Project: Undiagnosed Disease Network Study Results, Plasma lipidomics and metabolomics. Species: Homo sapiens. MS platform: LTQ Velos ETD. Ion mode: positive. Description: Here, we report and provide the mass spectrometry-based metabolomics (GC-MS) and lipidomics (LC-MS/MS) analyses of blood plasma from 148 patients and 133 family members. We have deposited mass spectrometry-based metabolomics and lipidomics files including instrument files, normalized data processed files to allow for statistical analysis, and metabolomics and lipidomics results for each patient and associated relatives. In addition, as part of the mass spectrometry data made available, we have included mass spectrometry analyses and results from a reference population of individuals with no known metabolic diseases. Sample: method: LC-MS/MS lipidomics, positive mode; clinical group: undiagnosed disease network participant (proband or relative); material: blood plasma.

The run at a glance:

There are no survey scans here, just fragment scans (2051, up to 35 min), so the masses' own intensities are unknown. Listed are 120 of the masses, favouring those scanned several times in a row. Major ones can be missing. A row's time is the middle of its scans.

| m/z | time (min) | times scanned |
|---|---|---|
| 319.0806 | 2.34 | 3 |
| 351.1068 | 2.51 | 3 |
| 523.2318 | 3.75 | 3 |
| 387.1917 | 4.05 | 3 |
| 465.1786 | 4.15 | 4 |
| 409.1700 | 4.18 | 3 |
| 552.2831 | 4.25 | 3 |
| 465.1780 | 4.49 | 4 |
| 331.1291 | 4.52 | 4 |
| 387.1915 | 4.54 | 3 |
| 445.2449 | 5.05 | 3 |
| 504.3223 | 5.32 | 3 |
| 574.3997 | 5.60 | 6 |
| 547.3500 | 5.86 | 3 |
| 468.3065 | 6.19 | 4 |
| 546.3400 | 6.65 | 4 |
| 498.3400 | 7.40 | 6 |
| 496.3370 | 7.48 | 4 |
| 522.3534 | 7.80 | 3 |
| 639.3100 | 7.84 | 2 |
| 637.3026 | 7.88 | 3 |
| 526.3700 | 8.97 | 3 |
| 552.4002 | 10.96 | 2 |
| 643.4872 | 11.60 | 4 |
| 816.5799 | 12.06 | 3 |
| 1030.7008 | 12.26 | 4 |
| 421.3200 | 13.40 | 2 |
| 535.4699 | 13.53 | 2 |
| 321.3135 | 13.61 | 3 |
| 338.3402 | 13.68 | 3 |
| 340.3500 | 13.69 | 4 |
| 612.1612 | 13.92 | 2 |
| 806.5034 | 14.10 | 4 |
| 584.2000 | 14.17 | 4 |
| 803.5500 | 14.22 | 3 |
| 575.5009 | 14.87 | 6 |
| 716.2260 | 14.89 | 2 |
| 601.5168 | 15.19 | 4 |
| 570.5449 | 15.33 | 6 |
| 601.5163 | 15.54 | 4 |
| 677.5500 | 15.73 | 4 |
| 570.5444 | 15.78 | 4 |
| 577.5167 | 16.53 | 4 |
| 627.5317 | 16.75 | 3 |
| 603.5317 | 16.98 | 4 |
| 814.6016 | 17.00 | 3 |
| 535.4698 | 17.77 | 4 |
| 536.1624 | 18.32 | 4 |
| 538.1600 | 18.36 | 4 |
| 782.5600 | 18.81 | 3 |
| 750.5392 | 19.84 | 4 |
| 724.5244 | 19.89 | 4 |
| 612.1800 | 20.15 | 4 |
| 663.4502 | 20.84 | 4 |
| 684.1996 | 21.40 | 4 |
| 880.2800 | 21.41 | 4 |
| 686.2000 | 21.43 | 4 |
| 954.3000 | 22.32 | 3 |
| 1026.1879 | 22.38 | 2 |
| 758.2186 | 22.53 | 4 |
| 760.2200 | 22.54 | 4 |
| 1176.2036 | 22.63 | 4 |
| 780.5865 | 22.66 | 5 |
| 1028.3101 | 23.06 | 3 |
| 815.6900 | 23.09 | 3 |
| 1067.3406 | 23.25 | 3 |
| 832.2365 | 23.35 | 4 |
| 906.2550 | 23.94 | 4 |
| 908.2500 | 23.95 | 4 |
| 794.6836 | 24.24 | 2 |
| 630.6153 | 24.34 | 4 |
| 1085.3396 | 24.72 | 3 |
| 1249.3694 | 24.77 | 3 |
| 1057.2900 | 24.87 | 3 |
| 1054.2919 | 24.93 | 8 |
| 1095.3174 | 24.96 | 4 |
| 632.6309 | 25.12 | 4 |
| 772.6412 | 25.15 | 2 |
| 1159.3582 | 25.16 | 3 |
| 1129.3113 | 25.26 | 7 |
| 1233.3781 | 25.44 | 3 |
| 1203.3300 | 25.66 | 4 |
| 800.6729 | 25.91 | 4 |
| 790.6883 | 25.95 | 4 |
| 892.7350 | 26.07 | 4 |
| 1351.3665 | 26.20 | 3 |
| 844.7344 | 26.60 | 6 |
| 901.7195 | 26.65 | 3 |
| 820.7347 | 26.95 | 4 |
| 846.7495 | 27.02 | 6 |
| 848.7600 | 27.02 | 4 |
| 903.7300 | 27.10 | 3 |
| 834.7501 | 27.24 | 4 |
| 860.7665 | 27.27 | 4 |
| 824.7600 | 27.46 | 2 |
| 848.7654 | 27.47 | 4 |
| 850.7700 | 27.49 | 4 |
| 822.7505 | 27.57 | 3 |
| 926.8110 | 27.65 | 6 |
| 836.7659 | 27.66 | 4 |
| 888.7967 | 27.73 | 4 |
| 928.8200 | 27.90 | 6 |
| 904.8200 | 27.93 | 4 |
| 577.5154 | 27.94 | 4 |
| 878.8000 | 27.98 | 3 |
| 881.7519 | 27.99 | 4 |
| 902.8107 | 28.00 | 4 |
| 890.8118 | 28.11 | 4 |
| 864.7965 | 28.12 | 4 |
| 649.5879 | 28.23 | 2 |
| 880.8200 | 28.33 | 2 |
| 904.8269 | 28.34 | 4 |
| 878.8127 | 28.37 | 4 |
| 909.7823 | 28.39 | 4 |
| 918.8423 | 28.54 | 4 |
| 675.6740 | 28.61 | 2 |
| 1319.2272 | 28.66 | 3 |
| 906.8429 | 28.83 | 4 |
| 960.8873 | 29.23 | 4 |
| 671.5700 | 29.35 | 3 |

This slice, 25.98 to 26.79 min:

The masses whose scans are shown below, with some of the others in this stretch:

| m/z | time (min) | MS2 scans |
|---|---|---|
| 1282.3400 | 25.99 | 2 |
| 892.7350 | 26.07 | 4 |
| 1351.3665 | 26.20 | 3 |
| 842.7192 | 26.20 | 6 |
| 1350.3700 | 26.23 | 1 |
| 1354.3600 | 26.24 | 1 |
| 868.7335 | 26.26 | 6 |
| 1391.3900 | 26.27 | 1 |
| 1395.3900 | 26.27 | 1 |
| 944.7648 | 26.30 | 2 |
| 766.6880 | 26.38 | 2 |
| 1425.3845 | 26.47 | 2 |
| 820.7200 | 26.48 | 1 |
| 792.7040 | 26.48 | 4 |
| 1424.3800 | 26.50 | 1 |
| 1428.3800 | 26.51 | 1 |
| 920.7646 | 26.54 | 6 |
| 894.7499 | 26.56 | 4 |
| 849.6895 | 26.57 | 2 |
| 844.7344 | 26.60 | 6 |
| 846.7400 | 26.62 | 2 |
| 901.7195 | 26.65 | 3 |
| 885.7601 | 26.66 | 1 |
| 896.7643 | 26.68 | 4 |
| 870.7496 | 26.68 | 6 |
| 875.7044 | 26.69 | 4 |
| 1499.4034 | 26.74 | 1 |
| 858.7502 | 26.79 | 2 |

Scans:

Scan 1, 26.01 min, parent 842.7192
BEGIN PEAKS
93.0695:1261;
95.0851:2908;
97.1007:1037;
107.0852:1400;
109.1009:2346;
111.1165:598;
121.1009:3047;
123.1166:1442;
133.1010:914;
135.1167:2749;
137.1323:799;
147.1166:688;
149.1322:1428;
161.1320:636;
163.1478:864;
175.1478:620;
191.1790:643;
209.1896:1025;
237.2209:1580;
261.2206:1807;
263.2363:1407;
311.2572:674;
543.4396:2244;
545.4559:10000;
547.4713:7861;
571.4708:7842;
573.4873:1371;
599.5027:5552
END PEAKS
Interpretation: Level 3: TG 50:5 | C53H92O6 | [M+NH4]+. Only the total of carbons and double bonds is known.
Peaks:
  93.0695 = C7H9+
  95.0851 = C7H11+
  97.1007 = C7H13+
  107.0852 = C8H11+
  109.1009 = C8H13+
  111.1165 = C8H15+
  121.1009 = C9H13+
  123.1166 = C9H15+
  133.1010 = C10H13+
  135.1167 = C10H15+
  137.1323 = C10H17+
  147.1166 = C11H15+
  149.1322 = C11H17+
  161.1320 = C12H17+
  163.1478 = C12H19+
  175.1478 = C13H19+
  191.1790 = C14H23+
  209.1896 = C14H25O+
  237.2209 = C16H29O+
  261.2206 = C18H29O+
  263.2363 = C18H31O+
  311.2572 = C19H35O3+
  543.4396 = C35H59O4+
  545.4559 = C35H61O4+
  547.4713 = C35H63O4+
  571.4708 = C37H63O4+
  573.4873 = C37H65O4+
  599.5027 = C39H67O4+

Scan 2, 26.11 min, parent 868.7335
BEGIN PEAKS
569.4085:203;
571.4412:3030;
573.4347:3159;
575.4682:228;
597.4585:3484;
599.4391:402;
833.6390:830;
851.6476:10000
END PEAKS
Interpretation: The ion is C55H98NO6+. This scan alone may not settle the call. Much of the strong signal is not assigned to this ion.

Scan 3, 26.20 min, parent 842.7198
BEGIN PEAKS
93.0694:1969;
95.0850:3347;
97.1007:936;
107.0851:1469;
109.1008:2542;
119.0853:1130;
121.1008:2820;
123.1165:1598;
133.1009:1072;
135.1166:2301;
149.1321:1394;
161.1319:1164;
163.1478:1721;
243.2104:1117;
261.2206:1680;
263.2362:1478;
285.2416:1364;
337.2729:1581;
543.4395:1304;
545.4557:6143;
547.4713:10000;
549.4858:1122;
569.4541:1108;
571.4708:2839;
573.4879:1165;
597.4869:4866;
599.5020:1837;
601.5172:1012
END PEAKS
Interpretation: Level 3: TG 50:5 | C53H92O6 | [M+NH4]+.
Peaks:
  93.0694 = C7H9+
  95.0850 = C7H11+
  97.1007 = C7H13+
  107.0851 = C8H11+
  109.1008 = C8H13+
  119.0853 = C9H11+
  121.1008 = C9H13+
  123.1165 = C9H15+
  133.1009 = C10H13+
  135.1166 = C10H15+
  149.1321 = C11H17+
  161.1319 = C12H17+
  163.1478 = C12H19+
  243.2104 = C18H27+
  261.2206 = C18H29O+
  263.2362 = C18H31O+
  285.2416 = C17H33O3+
  337.2729 = C21H37O3+
  543.4395 = C35H59O4+
  545.4557 = C35H61O4+
  547.4713 = C35H63O4+
  549.4858 = C35H65O4+
  569.4541 = C37H61O4+
  571.4708 = C37H63O4+
  573.4879 = C37H65O4+
  597.4869 = C39H65O4+
  599.5020 = C39H67O4+
  601.5172 = C39H69O4+

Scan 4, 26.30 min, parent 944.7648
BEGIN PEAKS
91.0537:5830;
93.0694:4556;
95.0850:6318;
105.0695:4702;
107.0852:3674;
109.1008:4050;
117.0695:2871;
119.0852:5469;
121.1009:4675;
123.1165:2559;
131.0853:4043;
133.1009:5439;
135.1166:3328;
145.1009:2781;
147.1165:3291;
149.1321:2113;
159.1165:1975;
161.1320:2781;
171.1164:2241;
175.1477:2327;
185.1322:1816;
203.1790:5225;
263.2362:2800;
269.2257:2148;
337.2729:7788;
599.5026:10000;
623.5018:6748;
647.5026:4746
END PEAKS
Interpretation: [M+NH4]+ of TG 58:10, C61H98O6 (rule-based lipid annotation).
Peaks:
  91.0537 = C7H7+
  93.0694 = C7H9+
  95.0850 = C7H11+
  105.0695 = C8H9+
  107.0852 = C8H11+
  109.1008 = C8H13+
  117.0695 = C9H9+
  119.0852 = C9H11+
  121.1009 = C9H13+
  123.1165 = C9H15+
  131.0853 = C10H11+
  133.1009 = C10H13+
  135.1166 = C10H15+
  145.1009 = C11H13+
  147.1165 = C11H15+
  149.1321 = C11H17+
  159.1165 = C12H15+
  161.1320 = C12H17+
  171.1164 = C13H15+
  175.1477 = C13H19+
  185.1322 = C14H17+
  203.1790 = C15H23+
  263.2362 = C18H31O+
  269.2257 = C20H29+
  337.2729 = C21H37O3+
  599.5026 = C39H67O4+
  623.5018 = C41H67O4+
  647.5026 = C43H67O4+

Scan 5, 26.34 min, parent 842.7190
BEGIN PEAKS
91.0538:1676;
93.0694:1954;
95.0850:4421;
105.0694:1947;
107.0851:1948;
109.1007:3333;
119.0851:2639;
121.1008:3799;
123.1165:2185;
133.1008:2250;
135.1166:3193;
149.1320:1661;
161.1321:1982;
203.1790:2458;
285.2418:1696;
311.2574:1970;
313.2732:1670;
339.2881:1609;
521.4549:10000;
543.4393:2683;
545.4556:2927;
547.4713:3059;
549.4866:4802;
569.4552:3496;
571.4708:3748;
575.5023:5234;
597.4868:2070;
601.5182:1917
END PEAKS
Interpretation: triacylglycerol; TG 50:5; C53H92O6; [M+NH4]+.
Peaks:
  91.0538 = C7H7+
  93.0694 = C7H9+
  95.0850 = C7H11+
  105.0694 = C8H9+
  107.0851 = C8H11+
  109.1007 = C8H13+
  119.0851 = C9H11+
  121.1008 = C9H13+
  123.1165 = C9H15+
  133.1008 = C10H13+
  135.1166 = C10H15+
  149.1320 = C11H17+
  161.1321 = C12H17+
  203.1790 = C15H23+
  285.2418 = C17H33O3+
  311.2574 = C19H35O3+
  313.2732 = C19H37O3+
  339.2881 = C21H39O3+
  521.4549 = C33H61O4+
  543.4393 = C35H59O4+
  545.4556 = C35H61O4+
  547.4713 = C35H63O4+
  549.4866 = C35H65O4+
  569.4552 = C37H61O4+
  571.4708 = C37H63O4+
  575.5023 = C37H67O4+
  597.4868 = C39H65O4+
  601.5182 = C39H69O4+

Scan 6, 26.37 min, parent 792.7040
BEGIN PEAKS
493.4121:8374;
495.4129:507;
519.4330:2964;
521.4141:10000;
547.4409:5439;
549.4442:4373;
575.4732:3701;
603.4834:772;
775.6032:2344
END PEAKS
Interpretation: Tentative composition C49H94NO6+. Much of the strong signal is not assigned to this ion.

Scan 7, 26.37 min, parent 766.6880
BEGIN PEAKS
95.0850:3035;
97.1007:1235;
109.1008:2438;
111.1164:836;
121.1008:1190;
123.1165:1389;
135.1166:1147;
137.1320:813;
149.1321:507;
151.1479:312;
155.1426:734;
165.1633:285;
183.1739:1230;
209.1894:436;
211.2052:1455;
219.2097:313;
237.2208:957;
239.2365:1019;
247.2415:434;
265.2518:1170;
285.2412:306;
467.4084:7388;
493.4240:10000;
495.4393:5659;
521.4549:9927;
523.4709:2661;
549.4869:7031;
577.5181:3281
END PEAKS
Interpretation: triacylglycerol; TG 44:1; C47H88O6; [M+NH4]+.
Peaks:
  95.0850 = C7H11+
  97.1007 = C7H13+
  109.1008 = C8H13+
  111.1164 = C8H15+
  121.1008 = C9H13+
  123.1165 = C9H15+
  135.1166 = C10H15+
  137.1320 = C10H17+
  149.1321 = C11H17+
  155.1426 = C10H19O+
  183.1739 = C12H23O+
  209.1894 = C14H25O+
  211.2052 = C14H27O+
  237.2208 = C16H29O+
  239.2365 = C16H31O+
  247.2415 = C18H31+
  265.2518 = C18H33O+
  467.4084 = C29H55O4+
  493.4240 = C31H57O4+
  495.4393 = C31H59O4+
  521.4549 = C33H61O4+
  523.4709 = C33H63O4+
  549.4869 = C35H65O4+
  577.5181 = C37H69O4+

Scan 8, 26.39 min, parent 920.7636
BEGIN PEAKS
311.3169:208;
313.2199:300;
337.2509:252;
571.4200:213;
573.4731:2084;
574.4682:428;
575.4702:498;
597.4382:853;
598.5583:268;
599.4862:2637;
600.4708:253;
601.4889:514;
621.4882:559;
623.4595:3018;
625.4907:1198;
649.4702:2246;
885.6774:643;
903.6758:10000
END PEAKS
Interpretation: Tentative composition C59H102NO6+. Much of the strong signal is not assigned to this ion.

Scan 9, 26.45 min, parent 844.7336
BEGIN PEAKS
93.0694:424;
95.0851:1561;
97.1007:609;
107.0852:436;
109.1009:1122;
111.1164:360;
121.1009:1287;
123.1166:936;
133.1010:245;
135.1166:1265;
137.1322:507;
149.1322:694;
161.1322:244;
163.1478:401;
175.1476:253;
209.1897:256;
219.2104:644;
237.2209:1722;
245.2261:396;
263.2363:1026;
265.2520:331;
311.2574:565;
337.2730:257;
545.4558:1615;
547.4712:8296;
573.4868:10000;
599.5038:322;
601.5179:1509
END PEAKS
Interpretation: Lipid: TG 50:4 (C53H94O6, [M+NH4]+). Sum composition; the individual chains are not resolved.
Peaks:
  93.0694 = C7H9+
  95.0851 = C7H11+
  97.1007 = C7H13+
  107.0852 = C8H11+
  109.1009 = C8H13+
  121.1009 = C9H13+
  123.1166 = C9H15+
  135.1166 = C10H15+
  137.1322 = C10H17+
  149.1322 = C11H17+
  163.1478 = C12H19+
  219.2104 = C16H27+
  237.2209 = C16H29O+
  263.2363 = C18H31O+
  311.2574 = C19H35O3+
  545.4558 = C35H61O4+
  547.4712 = C35H63O4+
  573.4868 = C37H65O4+
  601.5179 = C39H69O4+

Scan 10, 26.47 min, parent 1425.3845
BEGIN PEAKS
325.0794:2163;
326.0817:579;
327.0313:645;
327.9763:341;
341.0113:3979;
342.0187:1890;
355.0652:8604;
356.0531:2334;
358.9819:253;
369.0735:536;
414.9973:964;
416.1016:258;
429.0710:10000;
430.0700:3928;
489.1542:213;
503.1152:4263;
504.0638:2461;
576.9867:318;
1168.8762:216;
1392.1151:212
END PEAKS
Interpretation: Likely siloxane background ion. This scan alone may not settle the call. (p = 0.93)

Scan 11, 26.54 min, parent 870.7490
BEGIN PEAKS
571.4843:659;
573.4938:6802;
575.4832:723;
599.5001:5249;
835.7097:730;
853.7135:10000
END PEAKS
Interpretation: The ion is C55H100NO6+. (p = 1.00).
Peaks:
  599.5001 = C39H67O4+

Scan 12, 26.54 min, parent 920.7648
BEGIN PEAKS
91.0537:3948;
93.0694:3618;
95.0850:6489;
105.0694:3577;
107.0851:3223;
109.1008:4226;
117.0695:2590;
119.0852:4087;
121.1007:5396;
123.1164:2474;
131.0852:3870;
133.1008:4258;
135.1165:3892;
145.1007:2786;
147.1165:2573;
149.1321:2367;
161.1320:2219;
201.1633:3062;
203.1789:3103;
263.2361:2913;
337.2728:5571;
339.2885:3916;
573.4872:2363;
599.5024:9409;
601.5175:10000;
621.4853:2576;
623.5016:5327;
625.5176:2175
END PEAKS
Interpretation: Lipid: TG 56:8 (C59H98O6, [M+NH4]+).
Peaks:
  91.0537 = C7H7+
  93.0694 = C7H9+
  95.0850 = C7H11+
  105.0694 = C8H9+
  107.0851 = C8H11+
  109.1008 = C8H13+
  117.0695 = C9H9+
  119.0852 = C9H11+
  121.1007 = C9H13+
  123.1164 = C9H15+
  131.0852 = C10H11+
  133.1008 = C10H13+
  135.1165 = C10H15+
  145.1007 = C11H13+
  147.1165 = C11H15+
  149.1321 = C11H17+
  161.1320 = C12H17+
  201.1633 = C15H21+
  203.1789 = C15H23+
  263.2361 = C18H31O+
  337.2728 = C21H37O3+
  339.2885 = C21H39O3+
  573.4872 = C37H65O4+
  599.5024 = C39H67O4+
  601.5175 = C39H69O4+
  621.4853 = C41H65O4+
  623.5016 = C41H67O4+
  625.5176 = C41H69O4+

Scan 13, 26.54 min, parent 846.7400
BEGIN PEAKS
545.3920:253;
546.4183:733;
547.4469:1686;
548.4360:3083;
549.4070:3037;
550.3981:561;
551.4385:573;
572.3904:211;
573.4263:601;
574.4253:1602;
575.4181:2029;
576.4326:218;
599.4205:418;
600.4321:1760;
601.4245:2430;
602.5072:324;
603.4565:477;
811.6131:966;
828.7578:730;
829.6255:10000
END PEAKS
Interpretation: Tentative composition C53H98NO6+. The selected precursor is its M+2 isotope peak.

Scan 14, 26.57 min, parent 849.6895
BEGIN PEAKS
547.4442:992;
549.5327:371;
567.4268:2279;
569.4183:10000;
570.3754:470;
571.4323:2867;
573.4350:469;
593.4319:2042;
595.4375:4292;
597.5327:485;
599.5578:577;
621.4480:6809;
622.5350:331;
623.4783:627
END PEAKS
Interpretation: Appears at about the same time as scan 9, and the two masses fit one molecule, C53H94O6, as [M+NH4]+ there and [M+Na]+ here. The ion is then C53H94NaO6+.
Peaks:
  547.4442 = C36H60NaO2+
  599.5578 = C37H75O5+
  621.4480 = C38H62NaO5+

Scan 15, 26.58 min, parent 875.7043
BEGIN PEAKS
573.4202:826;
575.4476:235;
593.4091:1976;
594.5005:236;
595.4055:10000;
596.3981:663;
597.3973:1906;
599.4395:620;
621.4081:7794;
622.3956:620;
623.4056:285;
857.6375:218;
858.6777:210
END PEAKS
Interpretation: The ion is C55H96NaO6+. This scan alone may not settle the call.

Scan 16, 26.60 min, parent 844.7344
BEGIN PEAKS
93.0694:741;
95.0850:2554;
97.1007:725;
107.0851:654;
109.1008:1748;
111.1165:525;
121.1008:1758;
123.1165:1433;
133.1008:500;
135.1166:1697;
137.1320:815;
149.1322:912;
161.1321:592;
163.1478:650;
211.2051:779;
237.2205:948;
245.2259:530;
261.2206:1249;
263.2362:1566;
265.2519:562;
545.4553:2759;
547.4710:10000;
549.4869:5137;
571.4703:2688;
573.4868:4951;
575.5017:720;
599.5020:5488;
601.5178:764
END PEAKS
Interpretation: Level 3: TG 50:4 | C53H94O6 | [M+NH4]+.
Peaks:
  93.0694 = C7H9+
  95.0850 = C7H11+
  97.1007 = C7H13+
  107.0851 = C8H11+
  109.1008 = C8H13+
  111.1165 = C8H15+
  121.1008 = C9H13+
  123.1165 = C9H15+
  133.1008 = C10H13+
  135.1166 = C10H15+
  137.1320 = C10H17+
  149.1322 = C11H17+
  161.1321 = C12H17+
  163.1478 = C12H19+
  211.2051 = C14H27O+
  237.2205 = C16H29O+
  245.2259 = C18H29+
  261.2206 = C18H29O+
  263.2362 = C18H31O+
  265.2519 = C18H33O+
  545.4553 = C35H61O4+
  547.4710 = C35H63O4+
  549.4869 = C35H65O4+
  571.4703 = C37H63O4+
  573.4868 = C37H65O4+
  575.5017 = C37H67O4+
  599.5020 = C39H67O4+
  601.5178 = C39H69O4+

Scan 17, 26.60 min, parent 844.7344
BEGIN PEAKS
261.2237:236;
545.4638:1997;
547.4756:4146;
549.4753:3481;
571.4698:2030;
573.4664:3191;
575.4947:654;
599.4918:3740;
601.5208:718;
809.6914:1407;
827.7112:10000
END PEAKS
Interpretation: The ion is C53H98NO6+. This scan alone may not settle the call. (p = 0.90).
Peaks:
  549.4753 = C34H63NO4+•
  571.4698 = C37H63O4+
  599.4918 = C38H65NO4+•
  827.7112 = C53H95O6+ loss of NH3

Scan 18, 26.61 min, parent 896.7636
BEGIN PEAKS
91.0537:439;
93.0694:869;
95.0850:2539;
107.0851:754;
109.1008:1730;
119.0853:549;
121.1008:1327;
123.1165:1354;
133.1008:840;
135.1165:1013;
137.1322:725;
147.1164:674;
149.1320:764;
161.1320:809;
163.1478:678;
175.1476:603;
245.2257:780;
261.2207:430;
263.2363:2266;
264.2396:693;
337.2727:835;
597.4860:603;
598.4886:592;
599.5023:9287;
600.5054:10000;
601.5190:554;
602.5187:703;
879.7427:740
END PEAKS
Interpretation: triacylglycerol; TG 54:6; C57H98O6; [M+NH4]+.
Peaks:
  91.0537 = C7H7+
  93.0694 = C7H9+
  95.0850 = C7H11+
  107.0851 = C8H11+
  109.1008 = C8H13+
  119.0853 = C9H11+
  121.1008 = C9H13+
  123.1165 = C9H15+
  133.1008 = C10H13+
  135.1165 = C10H15+
  137.1322 = C10H17+
  147.1164 = C11H15+
  149.1320 = C11H17+
  161.1320 = C12H17+
  163.1478 = C12H19+
  175.1476 = C13H19+
  245.2257 = C18H29+
  261.2207 = C18H29O+
  263.2363 = C18H31O+
  337.2727 = C21H37O3+
  597.4860 = C39H65O4+
  599.5023 = C39H67O4+
  601.5190 = C39H69O4+
  879.7427 = C57H99O6+ loss of NH3

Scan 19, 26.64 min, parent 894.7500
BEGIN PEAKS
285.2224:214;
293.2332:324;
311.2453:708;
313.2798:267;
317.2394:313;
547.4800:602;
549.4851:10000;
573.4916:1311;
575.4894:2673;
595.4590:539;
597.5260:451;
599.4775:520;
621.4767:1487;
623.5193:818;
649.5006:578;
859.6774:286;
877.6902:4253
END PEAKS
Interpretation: The ion is C57H100NO6+. (p = 0.97). Class: Glycerolipids. This scan alone may not settle the call.
Peaks:
  549.4851 = C35H65O4+
  575.4894 = C36H65NO4+•
  621.4767 = C40H63NO4+•
  623.5193 = C38H71O6+

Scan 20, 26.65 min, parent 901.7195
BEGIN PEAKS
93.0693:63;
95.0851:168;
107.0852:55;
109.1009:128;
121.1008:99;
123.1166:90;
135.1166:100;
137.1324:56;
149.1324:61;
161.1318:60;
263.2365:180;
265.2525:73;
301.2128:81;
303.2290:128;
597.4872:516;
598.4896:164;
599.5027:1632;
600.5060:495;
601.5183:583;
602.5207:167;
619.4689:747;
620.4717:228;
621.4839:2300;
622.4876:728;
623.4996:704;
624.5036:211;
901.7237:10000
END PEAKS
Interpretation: Elutes with scan 18, and together they fit one molecule, C57H98O6, as [M+NH4]+ there and [M+Na]+ here. The ion is then C57H98NaO6+.
Peaks:
  95.0851 = C7H11+
  109.1009 = C8H13+
  121.1008 = C9H13+
  135.1166 = C10H15+
  263.2365 = C18H31O+
  303.2290 = C18H32NaO2+
  597.4872 = C39H65O4+
  599.5027 = C39H67O4+
  601.5183 = C39H69O4+
  901.7237 = C57H98NaO6+ precursor

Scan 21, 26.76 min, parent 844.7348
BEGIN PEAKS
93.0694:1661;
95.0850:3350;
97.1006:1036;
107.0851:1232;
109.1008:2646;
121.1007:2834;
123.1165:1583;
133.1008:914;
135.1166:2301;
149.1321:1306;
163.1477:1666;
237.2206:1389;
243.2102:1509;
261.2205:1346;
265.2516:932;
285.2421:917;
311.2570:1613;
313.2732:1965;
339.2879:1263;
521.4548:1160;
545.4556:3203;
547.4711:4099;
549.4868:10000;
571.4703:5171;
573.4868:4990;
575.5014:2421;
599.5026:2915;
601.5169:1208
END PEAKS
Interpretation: Level 3: TG 50:4 | C53H94O6 | [M+NH4]+.
Peaks:
  93.0694 = C7H9+
  95.0850 = C7H11+
  97.1006 = C7H13+
  107.0851 = C8H11+
  109.1008 = C8H13+
  121.1007 = C9H13+
  123.1165 = C9H15+
  133.1008 = C10H13+
  135.1166 = C10H15+
  149.1321 = C11H17+
  163.1477 = C12H19+
  237.2206 = C16H29O+
  243.2102 = C18H27+
  261.2205 = C18H29O+
  265.2516 = C18H33O+
  285.2421 = C17H33O3+
  311.2570 = C19H35O3+
  313.2732 = C19H37O3+
  339.2879 = C21H39O3+
  521.4548 = C33H61O4+
  545.4556 = C35H61O4+
  547.4711 = C35H63O4+
  549.4868 = C35H65O4+
  571.4703 = C37H63O4+
  573.4868 = C37H65O4+
  575.5014 = C37H67O4+
  599.5026 = C39H67O4+
  601.5169 = C39H69O4+

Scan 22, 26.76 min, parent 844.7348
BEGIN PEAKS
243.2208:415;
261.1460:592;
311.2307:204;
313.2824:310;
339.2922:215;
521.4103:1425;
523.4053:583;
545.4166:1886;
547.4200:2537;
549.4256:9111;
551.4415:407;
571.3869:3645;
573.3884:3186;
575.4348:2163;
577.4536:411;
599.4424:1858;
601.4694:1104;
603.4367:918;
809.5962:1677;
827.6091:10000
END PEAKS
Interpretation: Tentative composition C53H98NO6+. Much of the strong signal is not assigned to this ion.

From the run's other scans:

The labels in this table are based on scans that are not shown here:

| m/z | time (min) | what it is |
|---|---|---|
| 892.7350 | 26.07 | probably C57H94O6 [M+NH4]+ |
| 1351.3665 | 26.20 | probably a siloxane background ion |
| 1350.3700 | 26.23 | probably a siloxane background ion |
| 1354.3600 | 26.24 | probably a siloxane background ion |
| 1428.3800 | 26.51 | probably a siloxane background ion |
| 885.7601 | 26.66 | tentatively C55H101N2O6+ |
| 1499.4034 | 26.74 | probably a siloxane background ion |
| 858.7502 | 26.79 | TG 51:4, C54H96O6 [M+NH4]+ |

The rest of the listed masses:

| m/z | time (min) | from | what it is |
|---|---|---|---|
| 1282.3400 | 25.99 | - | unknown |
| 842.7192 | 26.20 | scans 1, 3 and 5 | TG 50:5, C53H92O6 [M+NH4]+ |
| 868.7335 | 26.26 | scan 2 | probably C55H98NO6+ (the spectrum may be mixed) |
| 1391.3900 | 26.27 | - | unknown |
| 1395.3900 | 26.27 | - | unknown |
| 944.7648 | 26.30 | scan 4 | TG 58:10, C61H98O6 [M+NH4]+ |
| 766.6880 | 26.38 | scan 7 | TG 44:1, C47H88O6 [M+NH4]+ |
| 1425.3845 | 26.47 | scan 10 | probably a siloxane background ion |
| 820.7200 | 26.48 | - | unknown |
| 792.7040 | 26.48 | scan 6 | tentatively C49H94NO6+ (the spectrum may be mixed) |
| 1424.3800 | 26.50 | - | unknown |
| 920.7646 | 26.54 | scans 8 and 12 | TG 56:8, C59H98O6 [M+NH4]+ |
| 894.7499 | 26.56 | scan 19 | probably C57H100NO6+ |
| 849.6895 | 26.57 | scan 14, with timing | probably [M+Na]+ of the molecule that gives 844.7344 (TG 50:4) |
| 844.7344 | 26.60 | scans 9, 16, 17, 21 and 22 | TG 50:4, C53H94O6 [M+NH4]+ |
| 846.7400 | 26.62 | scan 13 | perhaps an isotope peak of C53H98NO6+ |
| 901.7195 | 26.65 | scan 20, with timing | probably [M+Na]+ of the molecule that gives 896.7643 (TG 54:6) |
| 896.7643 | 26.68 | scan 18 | TG 54:6, C57H98O6 [M+NH4]+ |
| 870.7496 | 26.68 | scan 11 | C55H100NO6+ |
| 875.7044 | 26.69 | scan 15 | probably C55H96NaO6+ |

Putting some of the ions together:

- At 26.60 min, 2 masses probably come from one molecule, TG 50:4 (C53H94O6): 844.7344 [M+NH4]+ and 849.6895 [M+Na]+.
- At 26.68 min, 2 masses probably come from one molecule, TG 54:6 (C57H98O6): 896.7643 [M+NH4]+ and 901.7195 [M+Na]+.